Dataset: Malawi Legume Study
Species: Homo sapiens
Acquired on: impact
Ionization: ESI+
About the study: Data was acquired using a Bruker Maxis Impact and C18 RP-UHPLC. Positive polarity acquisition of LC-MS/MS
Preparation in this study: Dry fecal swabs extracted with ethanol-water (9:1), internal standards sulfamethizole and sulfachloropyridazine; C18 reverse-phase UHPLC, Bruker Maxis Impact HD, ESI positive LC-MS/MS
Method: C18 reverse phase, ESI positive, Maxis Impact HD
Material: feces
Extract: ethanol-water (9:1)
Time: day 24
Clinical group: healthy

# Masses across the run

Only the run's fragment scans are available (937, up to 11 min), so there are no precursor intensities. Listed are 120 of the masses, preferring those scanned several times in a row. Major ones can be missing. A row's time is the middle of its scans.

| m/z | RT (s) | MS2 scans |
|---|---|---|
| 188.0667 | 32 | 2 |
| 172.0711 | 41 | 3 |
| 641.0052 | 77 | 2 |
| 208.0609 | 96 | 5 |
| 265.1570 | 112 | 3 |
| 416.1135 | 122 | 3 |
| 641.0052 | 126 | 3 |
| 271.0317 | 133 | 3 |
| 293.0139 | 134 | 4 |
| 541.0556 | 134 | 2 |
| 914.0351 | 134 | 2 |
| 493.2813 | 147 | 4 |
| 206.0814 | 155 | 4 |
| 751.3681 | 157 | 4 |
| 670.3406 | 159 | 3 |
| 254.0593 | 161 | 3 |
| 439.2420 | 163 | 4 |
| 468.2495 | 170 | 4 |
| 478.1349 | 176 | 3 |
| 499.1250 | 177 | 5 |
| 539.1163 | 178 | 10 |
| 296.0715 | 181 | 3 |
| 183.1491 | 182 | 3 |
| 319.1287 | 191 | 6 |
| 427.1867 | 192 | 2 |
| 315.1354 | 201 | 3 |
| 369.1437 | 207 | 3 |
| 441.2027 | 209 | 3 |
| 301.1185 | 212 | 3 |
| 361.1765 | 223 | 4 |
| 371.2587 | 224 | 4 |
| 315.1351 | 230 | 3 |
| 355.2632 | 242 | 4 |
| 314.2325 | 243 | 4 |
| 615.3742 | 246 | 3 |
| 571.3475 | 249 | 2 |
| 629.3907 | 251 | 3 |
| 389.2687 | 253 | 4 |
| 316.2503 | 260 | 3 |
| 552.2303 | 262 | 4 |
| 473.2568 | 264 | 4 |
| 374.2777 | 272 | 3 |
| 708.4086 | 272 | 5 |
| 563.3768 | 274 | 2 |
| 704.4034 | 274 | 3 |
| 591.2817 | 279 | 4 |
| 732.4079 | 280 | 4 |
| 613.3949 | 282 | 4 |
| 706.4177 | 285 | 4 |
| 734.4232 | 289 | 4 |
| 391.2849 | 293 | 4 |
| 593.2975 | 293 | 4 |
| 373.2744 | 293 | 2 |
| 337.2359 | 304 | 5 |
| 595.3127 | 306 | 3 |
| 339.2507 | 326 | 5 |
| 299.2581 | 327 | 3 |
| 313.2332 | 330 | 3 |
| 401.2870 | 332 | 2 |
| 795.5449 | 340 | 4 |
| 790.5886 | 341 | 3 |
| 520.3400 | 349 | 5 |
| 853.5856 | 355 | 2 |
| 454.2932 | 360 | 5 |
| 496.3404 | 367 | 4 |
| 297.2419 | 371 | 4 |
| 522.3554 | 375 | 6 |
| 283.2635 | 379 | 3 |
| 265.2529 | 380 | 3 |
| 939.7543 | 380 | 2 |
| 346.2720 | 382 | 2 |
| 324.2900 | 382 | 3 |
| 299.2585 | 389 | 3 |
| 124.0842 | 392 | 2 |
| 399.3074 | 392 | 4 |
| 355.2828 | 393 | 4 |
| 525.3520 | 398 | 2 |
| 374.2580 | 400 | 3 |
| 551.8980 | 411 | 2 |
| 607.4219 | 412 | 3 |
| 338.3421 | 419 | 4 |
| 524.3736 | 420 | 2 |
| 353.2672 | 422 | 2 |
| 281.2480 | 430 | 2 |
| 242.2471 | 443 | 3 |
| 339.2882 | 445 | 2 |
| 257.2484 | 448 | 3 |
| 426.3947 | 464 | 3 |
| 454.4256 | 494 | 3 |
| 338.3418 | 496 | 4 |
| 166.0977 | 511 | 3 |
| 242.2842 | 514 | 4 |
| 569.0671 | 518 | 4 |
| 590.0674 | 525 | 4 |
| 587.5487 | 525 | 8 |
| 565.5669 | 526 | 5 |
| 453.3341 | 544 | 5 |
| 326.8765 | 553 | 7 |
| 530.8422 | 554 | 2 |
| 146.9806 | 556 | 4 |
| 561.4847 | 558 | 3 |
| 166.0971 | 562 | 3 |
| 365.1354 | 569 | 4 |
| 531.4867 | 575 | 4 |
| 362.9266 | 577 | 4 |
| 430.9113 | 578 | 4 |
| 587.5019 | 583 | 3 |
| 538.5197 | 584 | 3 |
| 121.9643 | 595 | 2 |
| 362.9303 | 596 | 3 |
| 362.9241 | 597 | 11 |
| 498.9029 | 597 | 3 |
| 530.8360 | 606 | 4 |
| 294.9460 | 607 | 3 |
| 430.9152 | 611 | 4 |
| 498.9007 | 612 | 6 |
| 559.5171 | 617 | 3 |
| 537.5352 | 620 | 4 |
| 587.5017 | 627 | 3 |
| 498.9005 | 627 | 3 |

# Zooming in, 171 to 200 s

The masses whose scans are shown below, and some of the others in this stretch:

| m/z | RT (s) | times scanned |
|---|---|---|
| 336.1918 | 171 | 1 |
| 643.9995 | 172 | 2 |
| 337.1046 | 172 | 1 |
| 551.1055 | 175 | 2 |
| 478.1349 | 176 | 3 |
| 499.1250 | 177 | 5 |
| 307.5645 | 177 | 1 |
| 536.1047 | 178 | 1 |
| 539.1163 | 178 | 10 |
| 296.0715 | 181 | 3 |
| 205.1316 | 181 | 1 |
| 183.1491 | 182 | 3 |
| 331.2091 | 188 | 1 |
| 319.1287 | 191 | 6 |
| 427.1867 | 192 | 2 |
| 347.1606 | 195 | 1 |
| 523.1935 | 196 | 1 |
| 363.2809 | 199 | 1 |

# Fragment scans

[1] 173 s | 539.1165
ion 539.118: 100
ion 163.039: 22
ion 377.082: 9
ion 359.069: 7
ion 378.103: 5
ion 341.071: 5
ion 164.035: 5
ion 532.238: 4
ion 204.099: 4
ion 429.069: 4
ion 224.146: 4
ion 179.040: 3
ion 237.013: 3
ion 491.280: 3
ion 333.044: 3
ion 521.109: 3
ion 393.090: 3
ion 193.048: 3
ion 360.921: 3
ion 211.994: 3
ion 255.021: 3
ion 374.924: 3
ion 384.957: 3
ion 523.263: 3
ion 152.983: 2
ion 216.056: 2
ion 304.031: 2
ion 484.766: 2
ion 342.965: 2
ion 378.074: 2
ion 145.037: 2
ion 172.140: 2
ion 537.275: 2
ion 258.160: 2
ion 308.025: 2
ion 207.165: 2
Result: Ion formula C25H24NaO12+; adduct and structure open. (p = 0.90).
Peak formulas, by exact mass:
163.039: C9H7O3+
377.082: C16H18NaO9+
521.109: C25H22NaO11+
539.118: precursor
Possible structures for C25H24O12 [M+Na]+ (probability):
Isochlorogenic acid A, O=C(C=Cc1ccc(O)c(O)c1)OC1CC(O)(C(=O)O)CC(OC(=O)C=Cc2ccc(O)c(O)c2)C1O, p=10%
Cynarin, O=C(C=Cc1ccc(O)c(O)c1)OC1CC(OC(=O)C=Cc2ccc(O)c(O)c2)(C(=O)O)CC(O)C1O, p=9%
3,4-di-O-caffeoylquinic acid, O=C(C=Cc1ccc(O)c(O)c1)OC1CC(O)(C(=O)O)CC(O)C1OC(=O)C=Cc1ccc(O)c(O)c1, p=5%
O=C(C=Cc1ccc(O)c(O)c1)OC1CC(O)(C(=O)O)CC(O)C1OC(=O)C=Cc1cc(O)cc(O)c1, p=4%
none of these, p=72%

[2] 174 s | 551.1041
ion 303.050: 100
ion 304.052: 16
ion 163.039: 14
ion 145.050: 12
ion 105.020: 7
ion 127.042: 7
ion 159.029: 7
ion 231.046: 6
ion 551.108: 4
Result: C24H23O15+; most likely C24H22O15 as [M+H]+. No structure assigned. (p = 0.92). Class: Flavonoids.
Peak formulas, by exact mass:
145.050: C6H9O4+
159.029: C6H7O5+
163.039: C9H7O3+
303.050: C15H11O7+
551.108: precursor

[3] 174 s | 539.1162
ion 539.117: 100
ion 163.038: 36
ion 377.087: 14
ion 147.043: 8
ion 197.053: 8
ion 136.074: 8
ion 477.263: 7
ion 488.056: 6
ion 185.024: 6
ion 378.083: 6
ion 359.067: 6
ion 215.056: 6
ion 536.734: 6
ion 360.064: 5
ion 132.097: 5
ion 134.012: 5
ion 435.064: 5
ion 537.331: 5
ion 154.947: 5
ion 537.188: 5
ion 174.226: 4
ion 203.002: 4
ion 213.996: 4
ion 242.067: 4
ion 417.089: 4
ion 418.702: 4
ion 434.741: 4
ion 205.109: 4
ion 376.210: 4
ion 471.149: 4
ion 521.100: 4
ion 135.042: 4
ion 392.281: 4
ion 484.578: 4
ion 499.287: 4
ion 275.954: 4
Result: Ion formula C25H24NaO12+; adduct and structure open. (p = 0.97).
Peak formulas, by exact mass:
135.042: C6H8NaO2+
163.038: C9H7O3+
215.056: C9H11O6+
539.117: precursor
Possible structures for C25H24O12 [M+Na]+ (probability):
Isochlorogenic acid A, O=C(C=Cc1ccc(O)c(O)c1)OC1CC(O)(C(=O)O)CC(OC(=O)C=Cc2ccc(O)c(O)c2)C1O, p=7%
3,4-di-O-caffeoylquinic acid, O=C(C=Cc1ccc(O)c(O)c1)OC1CC(O)(C(=O)O)CC(O)C1OC(=O)C=Cc1ccc(O)c(O)c1, p=5%
none of these, p=88%

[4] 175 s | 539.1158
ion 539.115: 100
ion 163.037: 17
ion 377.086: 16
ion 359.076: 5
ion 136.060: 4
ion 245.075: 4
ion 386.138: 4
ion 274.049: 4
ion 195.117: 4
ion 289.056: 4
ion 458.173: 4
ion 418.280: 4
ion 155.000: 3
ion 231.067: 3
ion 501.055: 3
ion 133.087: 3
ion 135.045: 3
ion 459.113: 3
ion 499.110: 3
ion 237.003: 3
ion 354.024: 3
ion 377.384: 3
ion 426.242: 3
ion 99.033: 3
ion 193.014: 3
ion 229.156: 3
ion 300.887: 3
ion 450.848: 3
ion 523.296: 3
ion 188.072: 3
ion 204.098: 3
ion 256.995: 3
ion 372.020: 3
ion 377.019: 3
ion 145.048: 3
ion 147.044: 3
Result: Ion formula C25H24NaO12+; adduct and structure open. (p = 0.97).
Peak formulas, by exact mass:
133.087: C6H13O3+
135.045: C8H7O2+
145.048: C4H10NaO4+
147.044: C9H7O2+
163.037: C7H8NaO3+
193.014: C9H5O5+
195.117: C15H15+
231.067: C13H11O4+
256.995: C9H5O9+
289.056: C11H13O9+
539.115: precursor
Possible structures for C25H24O12 [M+Na]+ (probability):
3,4-di-O-caffeoylquinic acid, O=C(C=Cc1ccc(O)c(O)c1)OC1CC(O)(C(=O)O)CC(O)C1OC(=O)C=Cc1ccc(O)c(O)c1, p=7%
Isochlorogenic acid A, O=C(C=Cc1ccc(O)c(O)c1)OC1CC(O)(C(=O)O)CC(OC(=O)C=Cc2ccc(O)c(O)c2)C1O, p=5%
O=C(C=Cc1ccc(O)c(O)c1)OC1CC(O)(C(=O)O)CC(O)C1OC(=O)C=Cc1cc(O)cc(O)c1, p=4%
none of these, p=84%

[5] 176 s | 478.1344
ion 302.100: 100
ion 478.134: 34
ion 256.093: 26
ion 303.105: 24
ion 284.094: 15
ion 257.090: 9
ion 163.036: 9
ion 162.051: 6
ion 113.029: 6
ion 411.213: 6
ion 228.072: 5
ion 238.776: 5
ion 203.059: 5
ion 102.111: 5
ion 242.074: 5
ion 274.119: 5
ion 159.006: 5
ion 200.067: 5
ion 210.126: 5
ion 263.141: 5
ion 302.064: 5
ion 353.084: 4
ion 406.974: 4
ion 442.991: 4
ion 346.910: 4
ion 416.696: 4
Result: Tentative composition C22H24NO11+. A better scan would help confirm this. (p = 0.73).
Peak formulas, by exact mass:
228.072: C6H14NO8+
263.141: C19H19O+
284.094: C16H14NO4+
353.084: C16H17O9+
478.134: precursor

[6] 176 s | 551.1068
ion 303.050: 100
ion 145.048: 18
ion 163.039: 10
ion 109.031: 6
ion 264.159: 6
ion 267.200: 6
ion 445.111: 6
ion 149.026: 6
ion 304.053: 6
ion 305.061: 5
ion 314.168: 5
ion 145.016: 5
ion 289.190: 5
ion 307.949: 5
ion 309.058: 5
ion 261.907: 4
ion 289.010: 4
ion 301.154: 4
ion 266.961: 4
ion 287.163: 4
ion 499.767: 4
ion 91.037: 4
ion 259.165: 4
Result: Ion formula C24H23O15+; adduct and structure open. (p = 0.91).
Peak formulas, by exact mass:
163.039: C9H7O3+
303.050: C15H11O7+
309.058: C14H13O8+
445.111: C22H21O10+

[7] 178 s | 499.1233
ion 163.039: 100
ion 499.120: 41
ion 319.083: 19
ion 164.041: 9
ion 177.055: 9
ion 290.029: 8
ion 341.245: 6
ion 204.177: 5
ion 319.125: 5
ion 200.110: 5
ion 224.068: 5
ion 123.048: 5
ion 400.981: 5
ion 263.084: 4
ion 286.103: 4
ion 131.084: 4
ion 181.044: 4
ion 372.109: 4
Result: Tentative composition C25H23O11+. (p = 0.79).
Peak formulas, by exact mass:
163.039: C9H7O3+
177.055: C10H9O3+
263.084: C21H11+
319.083: C16H15O7+
499.120: precursor

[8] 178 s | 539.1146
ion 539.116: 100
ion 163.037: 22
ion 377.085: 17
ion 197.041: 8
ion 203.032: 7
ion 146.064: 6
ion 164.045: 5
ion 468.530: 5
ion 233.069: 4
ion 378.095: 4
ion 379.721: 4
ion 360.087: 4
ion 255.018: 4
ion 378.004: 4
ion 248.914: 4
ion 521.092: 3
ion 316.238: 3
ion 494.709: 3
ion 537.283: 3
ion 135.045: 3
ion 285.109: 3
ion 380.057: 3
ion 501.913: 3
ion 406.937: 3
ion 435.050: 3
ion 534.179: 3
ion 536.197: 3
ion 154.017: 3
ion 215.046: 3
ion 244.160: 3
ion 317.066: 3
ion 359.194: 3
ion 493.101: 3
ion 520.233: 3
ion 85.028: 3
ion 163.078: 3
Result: Tentative composition C25H24NaO12+. (p = 0.84).
Peak formulas, by exact mass:
85.028: C4H5O2+
135.045: C8H7O2+
163.037: C7H8NaO3+
197.041: C7H10NaO5+
203.032: C9H8NaO4+
215.046: C14H8NaO+
285.109: C15H18NaO4+
539.116: precursor

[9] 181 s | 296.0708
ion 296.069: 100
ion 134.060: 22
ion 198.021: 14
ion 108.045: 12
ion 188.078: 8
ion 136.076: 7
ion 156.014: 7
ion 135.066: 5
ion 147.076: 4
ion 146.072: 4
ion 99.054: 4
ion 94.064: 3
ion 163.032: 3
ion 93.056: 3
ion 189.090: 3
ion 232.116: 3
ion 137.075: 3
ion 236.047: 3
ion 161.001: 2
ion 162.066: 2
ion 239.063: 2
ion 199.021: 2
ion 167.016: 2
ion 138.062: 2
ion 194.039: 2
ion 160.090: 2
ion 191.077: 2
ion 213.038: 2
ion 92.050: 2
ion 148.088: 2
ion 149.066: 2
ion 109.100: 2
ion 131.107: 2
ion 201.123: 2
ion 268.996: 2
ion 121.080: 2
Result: Tentative: Acetyl-sulfamethoxazole (C12H13N3O4S, [M+H]+), C(C)(=O)Nc1ccc(S(=O)(=O)Nc2cc(C)on2)cc1, or a close isomer.
Peak formulas, by exact mass:
92.050: C6H6N+
93.056: C3H9O3+
94.064: C6H8N+
99.054: C4H7N2O+
108.045: C6H6NO+
134.060: C8H8NO+
136.076: C8H10NO+
146.072: C8H8N3+
148.088: C8H10N3+
161.001: C4H5N2O3S+
162.066: C8H8N3O+
194.039: C8H8N3OS+
198.021: C8H8NO3S+
296.069: precursor

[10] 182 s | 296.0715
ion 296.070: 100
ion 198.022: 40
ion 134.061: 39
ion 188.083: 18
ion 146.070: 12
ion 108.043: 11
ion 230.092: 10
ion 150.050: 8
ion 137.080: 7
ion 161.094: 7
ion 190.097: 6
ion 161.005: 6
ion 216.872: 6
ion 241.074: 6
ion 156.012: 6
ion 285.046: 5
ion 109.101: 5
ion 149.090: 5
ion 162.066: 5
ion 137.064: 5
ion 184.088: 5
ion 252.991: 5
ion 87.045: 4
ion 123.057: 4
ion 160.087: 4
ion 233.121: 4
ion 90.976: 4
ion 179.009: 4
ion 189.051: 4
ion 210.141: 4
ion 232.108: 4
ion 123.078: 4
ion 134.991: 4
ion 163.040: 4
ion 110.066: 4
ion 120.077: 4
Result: Best structure, with high confidence: Acetyl-sulfamethoxazole, CC(=O)Nc1ccc(S(=O)(=O)Nc2cc(C)on2)cc1 (C12H13N3O4S, [M+H]+). (p = 1.00). Class: Benzene and substituted derivatives.
Peak formulas, by exact mass:
87.045: C4H7O2+
108.043: C6H6NO+
134.061: C8H8NO+
146.070: C8H8N3+
156.012: C6H6NO2S+
160.087: C9H10N3+
161.005: C9H5OS+
162.066: C8H8N3O+
163.040: C9H7O3+
184.088: C11H10N3+
188.083: C10H10N3O+
190.097: C10H12N3O+
198.022: C8H8NO3S+
230.092: C12H12N3O2+
232.108: C12H14N3O2+
296.070: precursor
Possible structures for C12H13N3O4S [M+H]+ (probability):
Acetyl-sulfamethoxazole, CC(=O)Nc1ccc(S(=O)(=O)Nc2cc(C)on2)cc1, p=100%
none of these, p=0%

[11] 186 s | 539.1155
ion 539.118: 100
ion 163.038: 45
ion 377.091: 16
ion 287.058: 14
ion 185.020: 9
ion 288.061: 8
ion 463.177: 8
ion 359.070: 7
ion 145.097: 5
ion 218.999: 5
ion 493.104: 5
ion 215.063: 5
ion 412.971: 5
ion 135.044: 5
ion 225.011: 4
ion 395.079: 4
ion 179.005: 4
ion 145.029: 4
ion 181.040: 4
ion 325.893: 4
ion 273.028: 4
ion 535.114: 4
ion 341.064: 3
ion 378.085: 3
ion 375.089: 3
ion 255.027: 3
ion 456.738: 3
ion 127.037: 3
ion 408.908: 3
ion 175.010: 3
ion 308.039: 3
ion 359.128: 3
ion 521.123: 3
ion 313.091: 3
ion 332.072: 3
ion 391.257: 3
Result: Ion formula C25H24NaO12+; adduct and structure open. (p = 0.99).
Peak formulas, by exact mass:
127.037: C4H8NaO3+
135.044: C8H7O2+
145.029: C9H5O2+
163.038: C9H7O3+
185.020: C9H6NaO3+
255.027: C12H8NaO5+
395.079: C21H15O8+
539.118: precursor
Possible structures for C25H24O12 [M+Na]+ (probability):
Cynarin, O=C(C=Cc1ccc(O)c(O)c1)OC1CC(OC(=O)C=Cc2ccc(O)c(O)c2)(C(=O)O)CC(O)C1O, p=7%
Isochlorogenic acid A, O=C(C=Cc1ccc(O)c(O)c1)OC1CC(O)(C(=O)O)CC(OC(=O)C=Cc2ccc(O)c(O)c2)C1O, p=6%
O=C(C=Cc1ccc(O)c(O)c1)OC1CC(O)(C(=O)O)CC(O)C1OC(=O)C=Cc1cc(O)cc(O)c1, p=5%
3,4-di-O-caffeoylquinic acid, O=C(C=Cc1ccc(O)c(O)c1)OC1CC(O)(C(=O)O)CC(O)C1OC(=O)C=Cc1ccc(O)c(O)c1, p=4%
none of these, p=78%

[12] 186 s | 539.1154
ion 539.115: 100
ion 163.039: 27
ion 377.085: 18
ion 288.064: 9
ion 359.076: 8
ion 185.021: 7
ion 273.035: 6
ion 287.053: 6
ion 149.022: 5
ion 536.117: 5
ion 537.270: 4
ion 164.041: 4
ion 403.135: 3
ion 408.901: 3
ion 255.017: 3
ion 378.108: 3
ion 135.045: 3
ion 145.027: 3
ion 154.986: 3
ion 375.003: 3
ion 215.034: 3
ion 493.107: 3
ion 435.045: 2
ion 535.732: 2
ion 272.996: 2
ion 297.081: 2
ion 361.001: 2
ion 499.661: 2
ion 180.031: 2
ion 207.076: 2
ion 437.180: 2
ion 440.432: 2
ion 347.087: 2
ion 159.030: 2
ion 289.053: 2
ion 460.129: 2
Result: Isochlorogenic acid A, O=C(C=Cc1ccc(O)c(O)c1)OC1CC(O)(C(=O)O)CC(OC(=O)C=Cc2ccc(O)c(O)c2)C1O or a close isomer (C25H24O12, [M+Na]+). (p = 0.95).
Peak formulas, by exact mass:
135.045: C8H7O2+
145.027: C7H6NaO2+
149.022: C6H6NaO3+
159.030: C6H7O5+
163.039: C9H7O3+
185.021: C9H6NaO3+
215.034: C12H7O4+
289.053: C9H14NaO9+
347.087: C19H16NaO5+
493.107: C24H22NaO10+
539.115: precursor

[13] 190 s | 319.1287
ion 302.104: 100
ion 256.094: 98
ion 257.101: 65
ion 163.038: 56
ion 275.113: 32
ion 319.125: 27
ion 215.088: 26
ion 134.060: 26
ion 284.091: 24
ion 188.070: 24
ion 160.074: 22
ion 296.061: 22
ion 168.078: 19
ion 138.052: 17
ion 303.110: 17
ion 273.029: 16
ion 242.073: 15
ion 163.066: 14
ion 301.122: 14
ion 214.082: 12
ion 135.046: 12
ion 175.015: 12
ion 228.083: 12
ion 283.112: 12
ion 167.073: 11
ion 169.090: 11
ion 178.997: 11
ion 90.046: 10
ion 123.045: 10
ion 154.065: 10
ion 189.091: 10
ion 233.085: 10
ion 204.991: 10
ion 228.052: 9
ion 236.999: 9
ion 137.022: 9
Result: Tentative composition C16H19N2O5+. (p = 0.55).
Peak formulas, by exact mass:
123.045: C7H7O2+
134.060: C8H8NO+
154.065: C11H8N+
160.074: C10H10NO+
163.038: C9H7O3+
188.070: C11H10NO2+
189.091: C12H13O2+
284.091: C16H14NO4+
302.104: C16H16NO5+

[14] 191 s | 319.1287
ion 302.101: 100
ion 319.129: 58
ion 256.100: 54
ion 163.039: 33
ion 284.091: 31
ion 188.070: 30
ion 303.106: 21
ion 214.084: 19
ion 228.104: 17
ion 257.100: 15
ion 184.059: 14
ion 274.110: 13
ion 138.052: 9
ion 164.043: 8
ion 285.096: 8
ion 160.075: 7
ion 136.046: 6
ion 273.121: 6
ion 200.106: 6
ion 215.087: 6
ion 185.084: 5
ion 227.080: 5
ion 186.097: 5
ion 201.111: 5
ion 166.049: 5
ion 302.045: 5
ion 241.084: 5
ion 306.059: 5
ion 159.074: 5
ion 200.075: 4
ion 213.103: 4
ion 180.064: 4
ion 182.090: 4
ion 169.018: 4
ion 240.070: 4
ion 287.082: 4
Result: Ion formula C16H19N2O5+; adduct and structure open. (p = 0.98).
Peak formulas, by exact mass:
160.075: C10H10NO+
163.039: C9H7O3+
166.049: C8H8NO3+
180.064: C9H10NO3+
188.070: C11H10NO2+
200.106: C13H14NO+
213.103: C13H13N2O+
227.080: C13H11N2O2+
228.104: C14H14NO2+
274.110: C15H16NO4+
284.091: C16H14NO4+
302.101: C16H16NO5+
319.129: precursor

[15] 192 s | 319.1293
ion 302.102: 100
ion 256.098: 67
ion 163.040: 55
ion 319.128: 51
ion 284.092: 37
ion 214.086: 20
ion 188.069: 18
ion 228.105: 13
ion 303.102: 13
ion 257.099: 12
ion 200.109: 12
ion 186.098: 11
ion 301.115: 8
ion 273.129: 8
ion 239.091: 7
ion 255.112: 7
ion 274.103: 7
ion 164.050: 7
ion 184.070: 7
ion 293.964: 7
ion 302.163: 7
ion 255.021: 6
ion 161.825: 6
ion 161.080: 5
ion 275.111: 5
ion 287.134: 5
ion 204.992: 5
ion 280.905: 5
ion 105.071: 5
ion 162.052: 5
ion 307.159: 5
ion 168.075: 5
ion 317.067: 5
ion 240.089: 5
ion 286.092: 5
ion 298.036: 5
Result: Ion formula C16H19N2O5+; adduct and structure open. (p = 0.98).
Peak formulas, by exact mass:
105.071: C8H9+
161.080: C7H13O4+
163.040: C9H7O3+
188.069: C11H10NO2+
200.109: C13H14NO+
214.086: C13H12NO2+
239.091: C12H15O5+
255.112: C15H15N2O2+
256.098: C15H14NO3+
284.092: C16H14NO4+
302.102: C16H16NO5+
319.128: precursor

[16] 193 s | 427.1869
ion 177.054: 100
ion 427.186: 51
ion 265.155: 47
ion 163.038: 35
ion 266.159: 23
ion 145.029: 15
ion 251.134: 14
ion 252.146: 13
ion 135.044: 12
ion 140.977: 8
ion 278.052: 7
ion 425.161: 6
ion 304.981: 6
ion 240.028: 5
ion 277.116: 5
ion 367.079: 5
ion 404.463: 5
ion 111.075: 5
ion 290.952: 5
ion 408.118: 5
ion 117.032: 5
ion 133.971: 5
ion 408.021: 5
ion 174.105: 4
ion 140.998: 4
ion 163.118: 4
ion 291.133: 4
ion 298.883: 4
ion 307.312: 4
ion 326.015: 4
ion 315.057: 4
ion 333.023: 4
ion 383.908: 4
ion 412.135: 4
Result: C23H27N2O6+; most likely C23H26N2O6 as [M+H]+. No structure assigned. (p = 0.96).
Peak formulas, by exact mass:
133.971: C2NO6+
135.044: C8H7O2+
145.029: C9H5O2+
163.038: C9H7O3+
177.054: C10H9O3+
265.155: C14H21N2O3+
277.116: C14H17N2O4+
291.133: C15H19N2O4+
427.186: precursor
Possible structures for C23H26N2O6 [M+H]+ (probability):
COc1cc(C=CC(=O)NCCCCNC(=O)C=Cc2ccc(O)c(O)c2)ccc1O (in silico), p=12%
COc1cc(C=CC(=O)N(CCCCN)C(=O)C=Cc2ccc(O)c(O)c2)ccc1O (in silico), p=4%
none of these, p=84%

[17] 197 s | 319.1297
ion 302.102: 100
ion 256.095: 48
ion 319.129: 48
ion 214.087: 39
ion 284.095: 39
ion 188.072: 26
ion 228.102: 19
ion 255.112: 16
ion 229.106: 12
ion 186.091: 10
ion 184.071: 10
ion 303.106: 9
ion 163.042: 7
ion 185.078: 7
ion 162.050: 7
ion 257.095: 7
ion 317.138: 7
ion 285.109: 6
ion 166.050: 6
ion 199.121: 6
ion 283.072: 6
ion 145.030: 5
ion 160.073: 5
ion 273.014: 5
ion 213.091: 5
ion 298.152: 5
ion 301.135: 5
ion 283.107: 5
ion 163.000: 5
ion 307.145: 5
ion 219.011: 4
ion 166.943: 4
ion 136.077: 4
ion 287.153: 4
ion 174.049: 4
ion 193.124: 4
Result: Ion formula C16H19N2O5+; adduct and structure open. (p = 0.98).
Peak formulas, by exact mass:
136.077: C8H10NO+
145.030: C9H5O2+
166.050: C8H8NO3+
186.091: C12H12NO+
188.072: C11H10NO2+
213.091: C14H13O2+
214.087: C13H12NO2+
228.102: C14H14NO2+
255.112: C15H15N2O2+
256.095: C15H14NO3+
283.107: C16H15N2O3+
302.102: C16H16NO5+
319.129: precursor

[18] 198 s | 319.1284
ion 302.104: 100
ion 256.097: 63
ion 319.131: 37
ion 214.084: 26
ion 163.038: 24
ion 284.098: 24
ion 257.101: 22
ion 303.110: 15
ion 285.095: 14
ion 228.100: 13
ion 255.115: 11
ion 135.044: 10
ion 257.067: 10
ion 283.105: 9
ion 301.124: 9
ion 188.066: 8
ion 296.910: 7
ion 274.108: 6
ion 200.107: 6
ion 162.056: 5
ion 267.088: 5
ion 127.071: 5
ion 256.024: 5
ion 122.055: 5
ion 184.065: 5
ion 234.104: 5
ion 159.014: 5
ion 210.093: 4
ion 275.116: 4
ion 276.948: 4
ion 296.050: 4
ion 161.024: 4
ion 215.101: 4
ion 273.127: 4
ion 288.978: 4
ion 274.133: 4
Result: Ion formula C16H19N2O5+; adduct and structure open. (p = 0.98).
Peak formulas, by exact mass:
135.044: C8H7O2+
161.024: C9H5O3+
162.056: C9H8NO2+
163.038: C9H7O3+
200.107: C13H14NO+
210.093: C14H12NO+
256.097: C15H14NO3+
274.108: C15H16NO4+
302.104: C16H16NO5+
319.131: precursor

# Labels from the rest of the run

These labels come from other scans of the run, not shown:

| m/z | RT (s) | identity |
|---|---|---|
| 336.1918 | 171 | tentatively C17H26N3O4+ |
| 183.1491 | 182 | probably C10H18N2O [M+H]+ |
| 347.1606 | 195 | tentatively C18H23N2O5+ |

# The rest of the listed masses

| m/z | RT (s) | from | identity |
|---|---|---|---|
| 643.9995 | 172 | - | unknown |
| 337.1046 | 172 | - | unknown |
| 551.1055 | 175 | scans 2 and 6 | probably C24H22O15 [M+H]+ |
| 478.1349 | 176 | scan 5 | tentatively C22H24NO11+ |
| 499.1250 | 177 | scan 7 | tentatively C25H23O11+ |
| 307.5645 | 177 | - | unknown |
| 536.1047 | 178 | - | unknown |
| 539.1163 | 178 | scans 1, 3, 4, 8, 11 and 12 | Isochlorogenic acid A or an isomer, C25H24O12 [M+Na]+ |
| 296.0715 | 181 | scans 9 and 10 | Acetyl-sulfamethoxazole, C12H13N3O4S [M+H]+ |
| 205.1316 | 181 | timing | probably [M+Na]+ of the molecule that gives 183.1491 (C10H18N2O) |
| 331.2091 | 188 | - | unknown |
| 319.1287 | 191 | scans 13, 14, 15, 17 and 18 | tentatively C16H19N2O5+ |
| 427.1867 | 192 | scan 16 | probably C23H26N2O6 [M+H]+ |
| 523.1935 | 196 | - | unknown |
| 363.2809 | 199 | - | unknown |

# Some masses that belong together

- At 182 s, 2 masses probably come from one molecule, C10H18N2O: 183.1491 [M+H]+ and 205.1316 [M+Na]+.